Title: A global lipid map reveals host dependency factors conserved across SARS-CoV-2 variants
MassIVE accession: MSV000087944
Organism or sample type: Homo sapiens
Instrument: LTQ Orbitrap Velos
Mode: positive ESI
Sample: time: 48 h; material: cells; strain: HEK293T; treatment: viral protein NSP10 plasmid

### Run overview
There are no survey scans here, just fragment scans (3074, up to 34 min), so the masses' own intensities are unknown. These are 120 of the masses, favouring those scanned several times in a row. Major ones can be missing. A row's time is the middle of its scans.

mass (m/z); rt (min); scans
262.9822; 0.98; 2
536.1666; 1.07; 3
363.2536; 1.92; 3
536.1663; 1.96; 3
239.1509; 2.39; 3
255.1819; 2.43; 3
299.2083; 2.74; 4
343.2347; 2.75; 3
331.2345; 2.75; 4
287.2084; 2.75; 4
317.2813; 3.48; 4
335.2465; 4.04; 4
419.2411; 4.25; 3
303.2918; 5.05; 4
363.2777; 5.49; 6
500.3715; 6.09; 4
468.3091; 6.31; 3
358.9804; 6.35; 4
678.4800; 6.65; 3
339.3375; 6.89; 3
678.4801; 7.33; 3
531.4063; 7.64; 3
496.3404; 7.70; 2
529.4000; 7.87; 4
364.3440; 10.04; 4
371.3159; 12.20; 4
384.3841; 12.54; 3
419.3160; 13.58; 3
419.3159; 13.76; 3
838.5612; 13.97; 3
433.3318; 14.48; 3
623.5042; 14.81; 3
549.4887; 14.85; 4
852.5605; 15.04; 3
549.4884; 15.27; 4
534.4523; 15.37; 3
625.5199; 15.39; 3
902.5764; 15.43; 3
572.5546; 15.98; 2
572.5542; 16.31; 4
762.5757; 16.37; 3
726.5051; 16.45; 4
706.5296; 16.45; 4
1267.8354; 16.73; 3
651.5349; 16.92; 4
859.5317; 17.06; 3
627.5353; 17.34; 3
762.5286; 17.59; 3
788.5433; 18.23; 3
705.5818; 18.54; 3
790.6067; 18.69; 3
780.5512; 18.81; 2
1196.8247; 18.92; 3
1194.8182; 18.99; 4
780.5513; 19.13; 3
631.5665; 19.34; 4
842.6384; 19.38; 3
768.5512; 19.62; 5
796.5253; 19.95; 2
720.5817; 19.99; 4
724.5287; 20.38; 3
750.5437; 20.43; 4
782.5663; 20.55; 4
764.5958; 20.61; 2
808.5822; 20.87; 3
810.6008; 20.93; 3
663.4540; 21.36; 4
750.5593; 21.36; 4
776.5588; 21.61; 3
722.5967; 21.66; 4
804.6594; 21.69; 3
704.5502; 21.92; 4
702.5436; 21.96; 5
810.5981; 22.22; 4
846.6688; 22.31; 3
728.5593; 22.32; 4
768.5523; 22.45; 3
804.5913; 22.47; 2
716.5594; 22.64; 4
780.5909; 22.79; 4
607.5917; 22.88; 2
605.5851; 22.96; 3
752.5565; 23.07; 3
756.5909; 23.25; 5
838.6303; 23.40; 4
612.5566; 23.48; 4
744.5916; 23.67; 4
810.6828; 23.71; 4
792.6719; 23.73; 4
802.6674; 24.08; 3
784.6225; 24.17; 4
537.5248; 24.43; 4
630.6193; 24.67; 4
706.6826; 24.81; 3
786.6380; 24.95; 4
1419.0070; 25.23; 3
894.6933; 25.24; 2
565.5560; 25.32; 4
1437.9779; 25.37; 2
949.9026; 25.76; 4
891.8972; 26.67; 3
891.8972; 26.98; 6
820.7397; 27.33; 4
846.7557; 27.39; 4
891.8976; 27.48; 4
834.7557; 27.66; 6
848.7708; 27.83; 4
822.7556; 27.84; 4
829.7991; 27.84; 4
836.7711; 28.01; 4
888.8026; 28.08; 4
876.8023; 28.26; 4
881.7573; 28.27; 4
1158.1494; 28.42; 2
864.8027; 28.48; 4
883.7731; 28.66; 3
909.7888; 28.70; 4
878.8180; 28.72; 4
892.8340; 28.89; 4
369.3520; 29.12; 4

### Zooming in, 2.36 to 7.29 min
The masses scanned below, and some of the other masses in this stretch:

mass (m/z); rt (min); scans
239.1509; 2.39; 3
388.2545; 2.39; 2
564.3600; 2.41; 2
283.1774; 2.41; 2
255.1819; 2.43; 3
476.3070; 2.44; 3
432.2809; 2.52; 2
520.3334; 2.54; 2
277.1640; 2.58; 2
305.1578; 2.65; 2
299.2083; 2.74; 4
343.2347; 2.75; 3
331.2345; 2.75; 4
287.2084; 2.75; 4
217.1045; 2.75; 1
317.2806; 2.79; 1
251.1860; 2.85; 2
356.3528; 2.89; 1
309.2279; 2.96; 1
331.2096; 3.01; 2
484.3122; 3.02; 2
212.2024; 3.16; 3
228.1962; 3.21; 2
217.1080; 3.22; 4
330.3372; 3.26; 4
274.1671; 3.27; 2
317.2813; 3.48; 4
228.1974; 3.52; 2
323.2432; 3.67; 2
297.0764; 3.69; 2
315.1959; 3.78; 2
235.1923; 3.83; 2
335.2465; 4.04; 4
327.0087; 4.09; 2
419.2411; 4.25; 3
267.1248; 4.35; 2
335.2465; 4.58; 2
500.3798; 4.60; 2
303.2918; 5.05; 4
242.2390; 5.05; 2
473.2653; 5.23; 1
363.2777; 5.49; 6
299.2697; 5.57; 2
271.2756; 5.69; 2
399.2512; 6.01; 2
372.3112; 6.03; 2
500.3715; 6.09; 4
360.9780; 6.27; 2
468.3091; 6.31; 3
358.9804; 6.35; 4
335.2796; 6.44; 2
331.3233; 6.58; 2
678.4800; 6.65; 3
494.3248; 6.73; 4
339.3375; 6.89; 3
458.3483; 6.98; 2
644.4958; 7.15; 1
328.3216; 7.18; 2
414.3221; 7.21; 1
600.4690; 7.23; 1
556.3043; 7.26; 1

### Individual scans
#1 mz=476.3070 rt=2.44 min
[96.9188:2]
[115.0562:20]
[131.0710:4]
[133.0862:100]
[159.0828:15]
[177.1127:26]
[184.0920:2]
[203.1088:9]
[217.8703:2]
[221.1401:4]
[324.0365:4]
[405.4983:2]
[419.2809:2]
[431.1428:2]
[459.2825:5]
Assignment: Likely decaethylene glycol, OCCOCCOCCOCCOCCOCCOCCOCCOCCOCCO (C20H42O11, [M+NH4]+). This scan alone may not settle the call.
Chance of each structure for C20H42O11 [M+NH4]+:
- decaethylene glycol, OCCOCCOCCOCCOCCOCCOCCOCCOCCOCCO, p=0.72
- not listed, p=0.28
Fragment ions:
- 131.0710: C6H11O3+
- 133.0862: C6H13O3+
- 177.1127: C8H17O4+

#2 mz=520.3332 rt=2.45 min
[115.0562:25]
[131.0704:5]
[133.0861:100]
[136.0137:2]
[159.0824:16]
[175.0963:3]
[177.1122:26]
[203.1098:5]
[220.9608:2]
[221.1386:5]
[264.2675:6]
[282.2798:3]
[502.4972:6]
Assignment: Likely undecaethylene glycol, OCCOCCOCCOCCOCCOCCOCCOCCOCCOCCOCCO (C22H46O12, [M+NH4]+). Class: Organooxygen compounds.
Chance of each structure for C22H46O12 [M+NH4]+:
- undecaethylene glycol, OCCOCCOCCOCCOCCOCCOCCOCCOCCOCCOCCO, p=0.80
- not listed, p=0.20
Fragment ions:
- 131.0704: C6H11O3+
- 133.0861: C6H13O3+
- 177.1122: C8H17O4+
- 221.1386: C10H21O5+

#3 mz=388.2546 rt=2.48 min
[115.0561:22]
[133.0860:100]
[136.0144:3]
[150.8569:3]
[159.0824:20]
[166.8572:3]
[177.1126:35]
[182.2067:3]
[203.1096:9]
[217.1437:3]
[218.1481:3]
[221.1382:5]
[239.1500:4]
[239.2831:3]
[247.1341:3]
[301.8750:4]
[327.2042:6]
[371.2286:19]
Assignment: Likely Octaethylene glycol, OCCOCCOCCOCCOCCOCCOCCOCCO (C16H34O9, [M+NH4]+). This scan alone may not settle the call.
Chance of each structure for C16H34O9 [M+NH4]+:
- Octaethylene glycol, OCCOCCOCCOCCOCCOCCOCCOCCO, p=0.72
- not listed, p=0.28
Fragment ions:
- 133.0860: C6H13O3+
- 177.1126: C8H17O4+
- 371.2286: C16H35O9+ loss of NH3

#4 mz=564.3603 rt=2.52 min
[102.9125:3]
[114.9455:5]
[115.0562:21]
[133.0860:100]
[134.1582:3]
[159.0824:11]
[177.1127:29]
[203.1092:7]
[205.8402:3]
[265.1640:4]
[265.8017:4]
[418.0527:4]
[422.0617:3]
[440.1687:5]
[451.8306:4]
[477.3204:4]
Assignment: Likely dodecaethylene glycol, OCCOCCOCCOCCOCCOCCOCCOCCOCCOCCOCCOCCO (C24H50O13, [M+NH4]+). Class: Organooxygen compounds.
Chance of each structure for C24H50O13 [M+NH4]+:
- dodecaethylene glycol, OCCOCCOCCOCCOCCOCCOCCOCCOCCOCCOCCOCCO, p=0.73
- not listed, p=0.27
Fragment ions:
- 133.0860: C6H13O3+
- 177.1127: C8H17O4+

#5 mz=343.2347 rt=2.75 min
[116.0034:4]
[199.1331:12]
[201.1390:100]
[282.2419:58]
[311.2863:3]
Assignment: Candidate ion formulas, none certain: C16H31N4O4+, score 0.13. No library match.

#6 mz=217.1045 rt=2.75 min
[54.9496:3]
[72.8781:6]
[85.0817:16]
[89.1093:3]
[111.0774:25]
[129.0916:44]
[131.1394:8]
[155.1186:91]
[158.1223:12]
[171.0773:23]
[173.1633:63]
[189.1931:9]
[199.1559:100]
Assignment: No confident formula. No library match.

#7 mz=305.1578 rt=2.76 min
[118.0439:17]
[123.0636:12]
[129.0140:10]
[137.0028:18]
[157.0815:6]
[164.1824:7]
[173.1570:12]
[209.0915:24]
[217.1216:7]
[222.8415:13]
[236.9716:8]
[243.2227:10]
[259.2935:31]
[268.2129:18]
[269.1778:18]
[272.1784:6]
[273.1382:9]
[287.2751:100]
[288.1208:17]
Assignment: Ion formula C12H26NaO7+; adduct and structure open. Another ion of the same compound would help confirm this. Some main peaks are unassigned, so the spectrum may be mixed.

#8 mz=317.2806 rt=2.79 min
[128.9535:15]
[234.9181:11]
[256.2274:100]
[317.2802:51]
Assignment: Tentative composition C17H37N2O3+. This scan alone may not settle the call.
Chance of each structure for C17H36N2O3 [M+H]+:
- O=C(CCCCCCCCCCCO)NCCCNCCO (in silico), p=0.05
- CCCCCCCCCC(O)CC(=O)NCCCNCCO (in silico), p=0.05
- not listed, p=0.90
Fragment ions:
- 256.2274: C15H30NO2+ loss of C2H7NO
- 317.2802: C17H37N2O3+ precursor

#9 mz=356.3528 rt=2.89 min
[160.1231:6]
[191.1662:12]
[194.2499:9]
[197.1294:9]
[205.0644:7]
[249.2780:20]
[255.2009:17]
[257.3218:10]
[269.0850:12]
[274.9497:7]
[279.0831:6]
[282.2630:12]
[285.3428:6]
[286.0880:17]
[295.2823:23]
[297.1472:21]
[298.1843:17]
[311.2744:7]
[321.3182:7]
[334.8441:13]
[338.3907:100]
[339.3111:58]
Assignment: Tentative composition C22H46NO2+. Some main peaks are unassigned, so the spectrum may be mixed.

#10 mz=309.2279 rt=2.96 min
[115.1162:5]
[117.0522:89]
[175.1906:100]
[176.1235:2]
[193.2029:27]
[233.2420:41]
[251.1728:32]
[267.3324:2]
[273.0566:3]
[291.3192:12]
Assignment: Tentative composition C15H33O6+. This scan alone may not settle the call. Some main peaks are unassigned, so the spectrum may be mixed.

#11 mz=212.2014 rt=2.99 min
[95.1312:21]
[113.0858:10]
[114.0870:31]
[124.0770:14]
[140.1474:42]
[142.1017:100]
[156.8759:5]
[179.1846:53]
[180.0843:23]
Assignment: Tentative composition C13H26NO+. This scan alone may not settle the call. Some main peaks are unassigned, so the spectrum may be mixed.

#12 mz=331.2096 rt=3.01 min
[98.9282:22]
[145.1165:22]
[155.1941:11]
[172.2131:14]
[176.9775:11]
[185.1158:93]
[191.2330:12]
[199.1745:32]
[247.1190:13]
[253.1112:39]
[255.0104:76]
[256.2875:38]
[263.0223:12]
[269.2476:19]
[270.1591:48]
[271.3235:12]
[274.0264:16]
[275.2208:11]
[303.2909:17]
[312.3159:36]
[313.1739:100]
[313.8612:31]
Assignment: Tentative composition C15H32NaO6+. Another ion of the same compound would help confirm this. Some main peaks are unassigned, so the spectrum may be mixed.

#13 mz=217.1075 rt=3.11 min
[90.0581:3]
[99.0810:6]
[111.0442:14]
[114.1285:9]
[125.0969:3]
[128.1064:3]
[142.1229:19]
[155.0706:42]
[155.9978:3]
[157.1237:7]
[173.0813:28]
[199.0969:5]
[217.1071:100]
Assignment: Tentative composition C10H17O5+. This spectrum alone may not be enough to confirm it.
Chance of each structure:
- bis(2-hydroxyethyl) hexanedioate, O=C(CCCCC(=O)OCCO)OCCO as [M+H-H2O]+, p=0.09
- Lactone G (AA-DEG), O=C1CCCCC(=O)OCCOCCO1 as [M+H]+, p=0.09
- 6-[2-(2-hydroxyethoxy)ethoxy]-6-oxohexanoic acid, O=C(O)CCCCC(=O)OCCOCCO as [M+H-H2O]+, p=0.06
- not listed, p=0.76
Fragment ions:
- 99.0810: C6H11O+
- 111.0442: C6H7O2+
- 125.0969: C8H13O+ loss of C2H4O4
- 155.0706: C8H11O3+ loss of C2H6O2
- 173.0813: C8H13O4+ loss of C2H4O
- 199.0969: C10H15O4+ loss of H2O
- 217.1071: C10H17O5+ precursor

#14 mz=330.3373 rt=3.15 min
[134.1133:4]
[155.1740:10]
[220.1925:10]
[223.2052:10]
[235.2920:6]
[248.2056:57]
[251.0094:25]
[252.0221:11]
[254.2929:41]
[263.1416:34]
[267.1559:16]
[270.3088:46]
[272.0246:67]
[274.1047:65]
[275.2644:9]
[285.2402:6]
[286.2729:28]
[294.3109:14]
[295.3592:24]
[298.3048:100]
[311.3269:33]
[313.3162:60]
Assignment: Tentative composition C20H44NO2+. Some main peaks are unassigned, so the spectrum may be mixed.

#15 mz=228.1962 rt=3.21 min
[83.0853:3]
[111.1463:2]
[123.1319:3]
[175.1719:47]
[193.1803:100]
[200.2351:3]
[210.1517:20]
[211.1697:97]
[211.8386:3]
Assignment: Tentative composition C13H26NO2+. Some main peaks are unassigned, so the spectrum may be mixed.

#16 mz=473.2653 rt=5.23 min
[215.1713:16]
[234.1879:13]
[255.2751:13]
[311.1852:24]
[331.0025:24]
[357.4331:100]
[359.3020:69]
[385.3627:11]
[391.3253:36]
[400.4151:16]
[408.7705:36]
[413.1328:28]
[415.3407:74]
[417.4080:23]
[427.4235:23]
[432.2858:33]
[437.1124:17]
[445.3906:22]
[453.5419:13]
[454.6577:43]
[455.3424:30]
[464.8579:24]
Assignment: Tentative composition C26H37N2O6+. This scan alone may not settle the call. Some main peaks are unassigned, so the spectrum may be mixed.

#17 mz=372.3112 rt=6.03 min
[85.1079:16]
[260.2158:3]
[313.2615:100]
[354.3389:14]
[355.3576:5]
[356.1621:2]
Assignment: Ion formula C21H42NO4+; adduct and structure open.

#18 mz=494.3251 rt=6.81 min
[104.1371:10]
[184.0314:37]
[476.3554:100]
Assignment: Tentative composition C24H49NO7P+. Some main peaks are unassigned, so the spectrum may be mixed.

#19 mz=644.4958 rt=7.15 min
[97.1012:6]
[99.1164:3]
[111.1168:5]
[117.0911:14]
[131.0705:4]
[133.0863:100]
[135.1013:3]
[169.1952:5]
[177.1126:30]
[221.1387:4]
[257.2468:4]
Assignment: [M+NH4]+ of C32H66O11; a weak lead is CCCCCCCCCCCCOCCOCCOCCOCCOCCOCCOCCOCCOCCOCCO or something close to it. Class: Organooxygen compounds.
Fragment ions:
- 97.1012: C7H13+
- 111.1168: C8H15+
- 117.0911: C6H13O2+
- 133.0863: C6H13O3+
- 169.1952: C12H25+
- 177.1126: C8H17O4+
- 221.1387: C10H21O5+

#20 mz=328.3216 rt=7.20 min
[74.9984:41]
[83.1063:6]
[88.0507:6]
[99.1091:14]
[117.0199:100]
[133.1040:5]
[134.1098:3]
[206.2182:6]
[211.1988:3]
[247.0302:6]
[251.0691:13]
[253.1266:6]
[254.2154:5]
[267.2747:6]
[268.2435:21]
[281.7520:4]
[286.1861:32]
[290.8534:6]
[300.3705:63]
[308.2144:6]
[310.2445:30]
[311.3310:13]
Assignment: Tentative composition C20H42NO2+. Some main peaks are unassigned, so the spectrum may be mixed.

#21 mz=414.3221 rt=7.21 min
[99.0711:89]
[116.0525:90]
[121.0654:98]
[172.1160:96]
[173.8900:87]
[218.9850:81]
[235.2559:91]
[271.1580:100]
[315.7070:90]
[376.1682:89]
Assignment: Ion formula C23H44NO5+; adduct and structure open. This scan alone may not settle the call.

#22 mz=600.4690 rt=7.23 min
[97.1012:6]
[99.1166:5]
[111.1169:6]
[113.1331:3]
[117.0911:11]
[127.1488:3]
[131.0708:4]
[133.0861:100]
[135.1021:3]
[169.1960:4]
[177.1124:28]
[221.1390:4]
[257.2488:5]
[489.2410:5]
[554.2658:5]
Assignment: Likely Polidocanol, CCCCCCCCCCCCOCCOCCOCCOCCOCCOCCOCCOCCOCCO or a close isomer (C30H62O10, [M+NH4]+). Class: Organooxygen compounds.
Fragment ions:
- 97.1012: C7H13+
- 99.1166: C7H15+
- 111.1169: C8H15+
- 117.0911: C6H13O2+
- 131.0708: C6H11O3+
- 133.0861: C6H13O3+
- 177.1124: C8H17O4+
- 221.1390: C10H21O5+
- 257.2488: C16H33O2+

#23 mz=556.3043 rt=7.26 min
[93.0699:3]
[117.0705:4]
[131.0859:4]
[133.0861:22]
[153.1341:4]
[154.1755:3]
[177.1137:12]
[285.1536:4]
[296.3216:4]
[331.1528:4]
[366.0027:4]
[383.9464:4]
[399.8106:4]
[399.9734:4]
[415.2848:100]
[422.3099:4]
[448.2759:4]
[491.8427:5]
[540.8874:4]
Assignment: Neutral losses: C2H8NO4P to 415.2848. Low-mass fragments fit 133.0861 C6H13O3+. Commonly read as 133.0861 (polyethylene glycol unit), though other structures fit. No confident formula. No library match.

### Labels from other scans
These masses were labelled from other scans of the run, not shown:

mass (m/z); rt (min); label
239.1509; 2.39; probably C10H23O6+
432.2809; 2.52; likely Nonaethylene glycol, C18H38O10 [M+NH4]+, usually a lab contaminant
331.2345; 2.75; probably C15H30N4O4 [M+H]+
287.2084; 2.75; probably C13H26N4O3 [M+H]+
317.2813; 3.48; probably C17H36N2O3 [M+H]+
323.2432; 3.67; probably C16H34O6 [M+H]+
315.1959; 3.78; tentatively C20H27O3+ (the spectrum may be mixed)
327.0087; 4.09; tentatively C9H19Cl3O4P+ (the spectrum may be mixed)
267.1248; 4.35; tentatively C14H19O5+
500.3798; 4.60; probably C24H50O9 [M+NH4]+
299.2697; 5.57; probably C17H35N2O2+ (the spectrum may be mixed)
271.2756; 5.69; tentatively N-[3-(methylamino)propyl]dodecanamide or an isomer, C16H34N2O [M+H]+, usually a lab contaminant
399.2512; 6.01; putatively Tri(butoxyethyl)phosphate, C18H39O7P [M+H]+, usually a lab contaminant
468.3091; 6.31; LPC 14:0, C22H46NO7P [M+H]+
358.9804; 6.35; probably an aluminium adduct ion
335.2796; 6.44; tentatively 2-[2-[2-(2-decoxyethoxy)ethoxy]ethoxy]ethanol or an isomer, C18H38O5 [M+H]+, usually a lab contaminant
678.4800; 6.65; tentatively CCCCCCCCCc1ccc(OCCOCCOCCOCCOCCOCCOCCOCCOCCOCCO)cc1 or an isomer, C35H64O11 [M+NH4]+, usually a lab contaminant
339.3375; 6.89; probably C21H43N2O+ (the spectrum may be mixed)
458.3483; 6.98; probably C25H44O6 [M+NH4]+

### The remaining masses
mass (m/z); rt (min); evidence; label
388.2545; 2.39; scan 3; likely Octaethylene glycol, C16H34O9 [M+NH4]+, usually a lab contaminant
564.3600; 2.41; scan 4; likely dodecaethylene glycol, C24H50O13 [M+NH4]+, usually a lab contaminant
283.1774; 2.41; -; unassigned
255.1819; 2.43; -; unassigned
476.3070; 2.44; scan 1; likely decaethylene glycol, C20H42O11 [M+NH4]+, usually a lab contaminant
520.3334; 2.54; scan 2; likely undecaethylene glycol, C22H46O12 [M+NH4]+, usually a lab contaminant
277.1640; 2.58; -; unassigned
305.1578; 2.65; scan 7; probably C12H26NaO7+ (the spectrum may be mixed)
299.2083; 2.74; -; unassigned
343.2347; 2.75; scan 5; unassigned
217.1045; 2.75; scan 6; unassigned
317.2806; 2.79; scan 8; tentatively C17H37N2O3+
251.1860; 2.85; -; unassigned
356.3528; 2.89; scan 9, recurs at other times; tentatively C22H46NO2+ (the spectrum may be mixed) (perhaps background, or a peak's tail)
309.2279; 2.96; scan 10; tentatively C15H33O6+ (the spectrum may be mixed)
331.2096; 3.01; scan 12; tentatively C15H32NaO6+ (the spectrum may be mixed)
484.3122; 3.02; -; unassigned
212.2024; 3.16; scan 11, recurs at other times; tentatively C13H26NO+ (the spectrum may be mixed) (perhaps background, or a peak's tail)
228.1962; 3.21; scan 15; tentatively C13H26NO2+ (the spectrum may be mixed)
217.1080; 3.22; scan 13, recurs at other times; tentatively C10H17O5+ (perhaps background, or a peak's tail)
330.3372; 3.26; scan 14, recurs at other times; tentatively C20H44NO2+ (the spectrum may be mixed) (perhaps background, or a peak's tail)
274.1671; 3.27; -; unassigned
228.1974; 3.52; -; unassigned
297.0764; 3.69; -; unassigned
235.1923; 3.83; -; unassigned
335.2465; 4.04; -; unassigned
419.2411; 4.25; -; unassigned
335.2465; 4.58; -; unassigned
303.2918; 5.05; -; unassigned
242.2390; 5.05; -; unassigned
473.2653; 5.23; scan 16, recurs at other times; tentatively C26H37N2O6+ (the spectrum may be mixed) (perhaps background, or a peak's tail)
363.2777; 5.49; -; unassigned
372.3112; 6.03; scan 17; C21H42NO4+
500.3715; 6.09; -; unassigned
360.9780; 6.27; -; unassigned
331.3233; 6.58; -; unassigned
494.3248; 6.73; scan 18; tentatively C24H49NO7P+ (the spectrum may be mixed)
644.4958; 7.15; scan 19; tentatively CCCCCCCCCCCCOCCOCCOCCOCCOCCOCCOCCOCCOCCOCCO or an isomer, C32H66O11 [M+NH4]+, usually a lab contaminant
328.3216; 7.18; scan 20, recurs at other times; tentatively C20H42NO2+ (the spectrum may be mixed) (perhaps background, or a peak's tail)
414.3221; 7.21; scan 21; probably C23H44NO5+
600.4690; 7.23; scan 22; likely Polidocanol or an isomer, C30H62O10 [M+NH4]+, usually a lab contaminant
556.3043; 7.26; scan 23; unassigned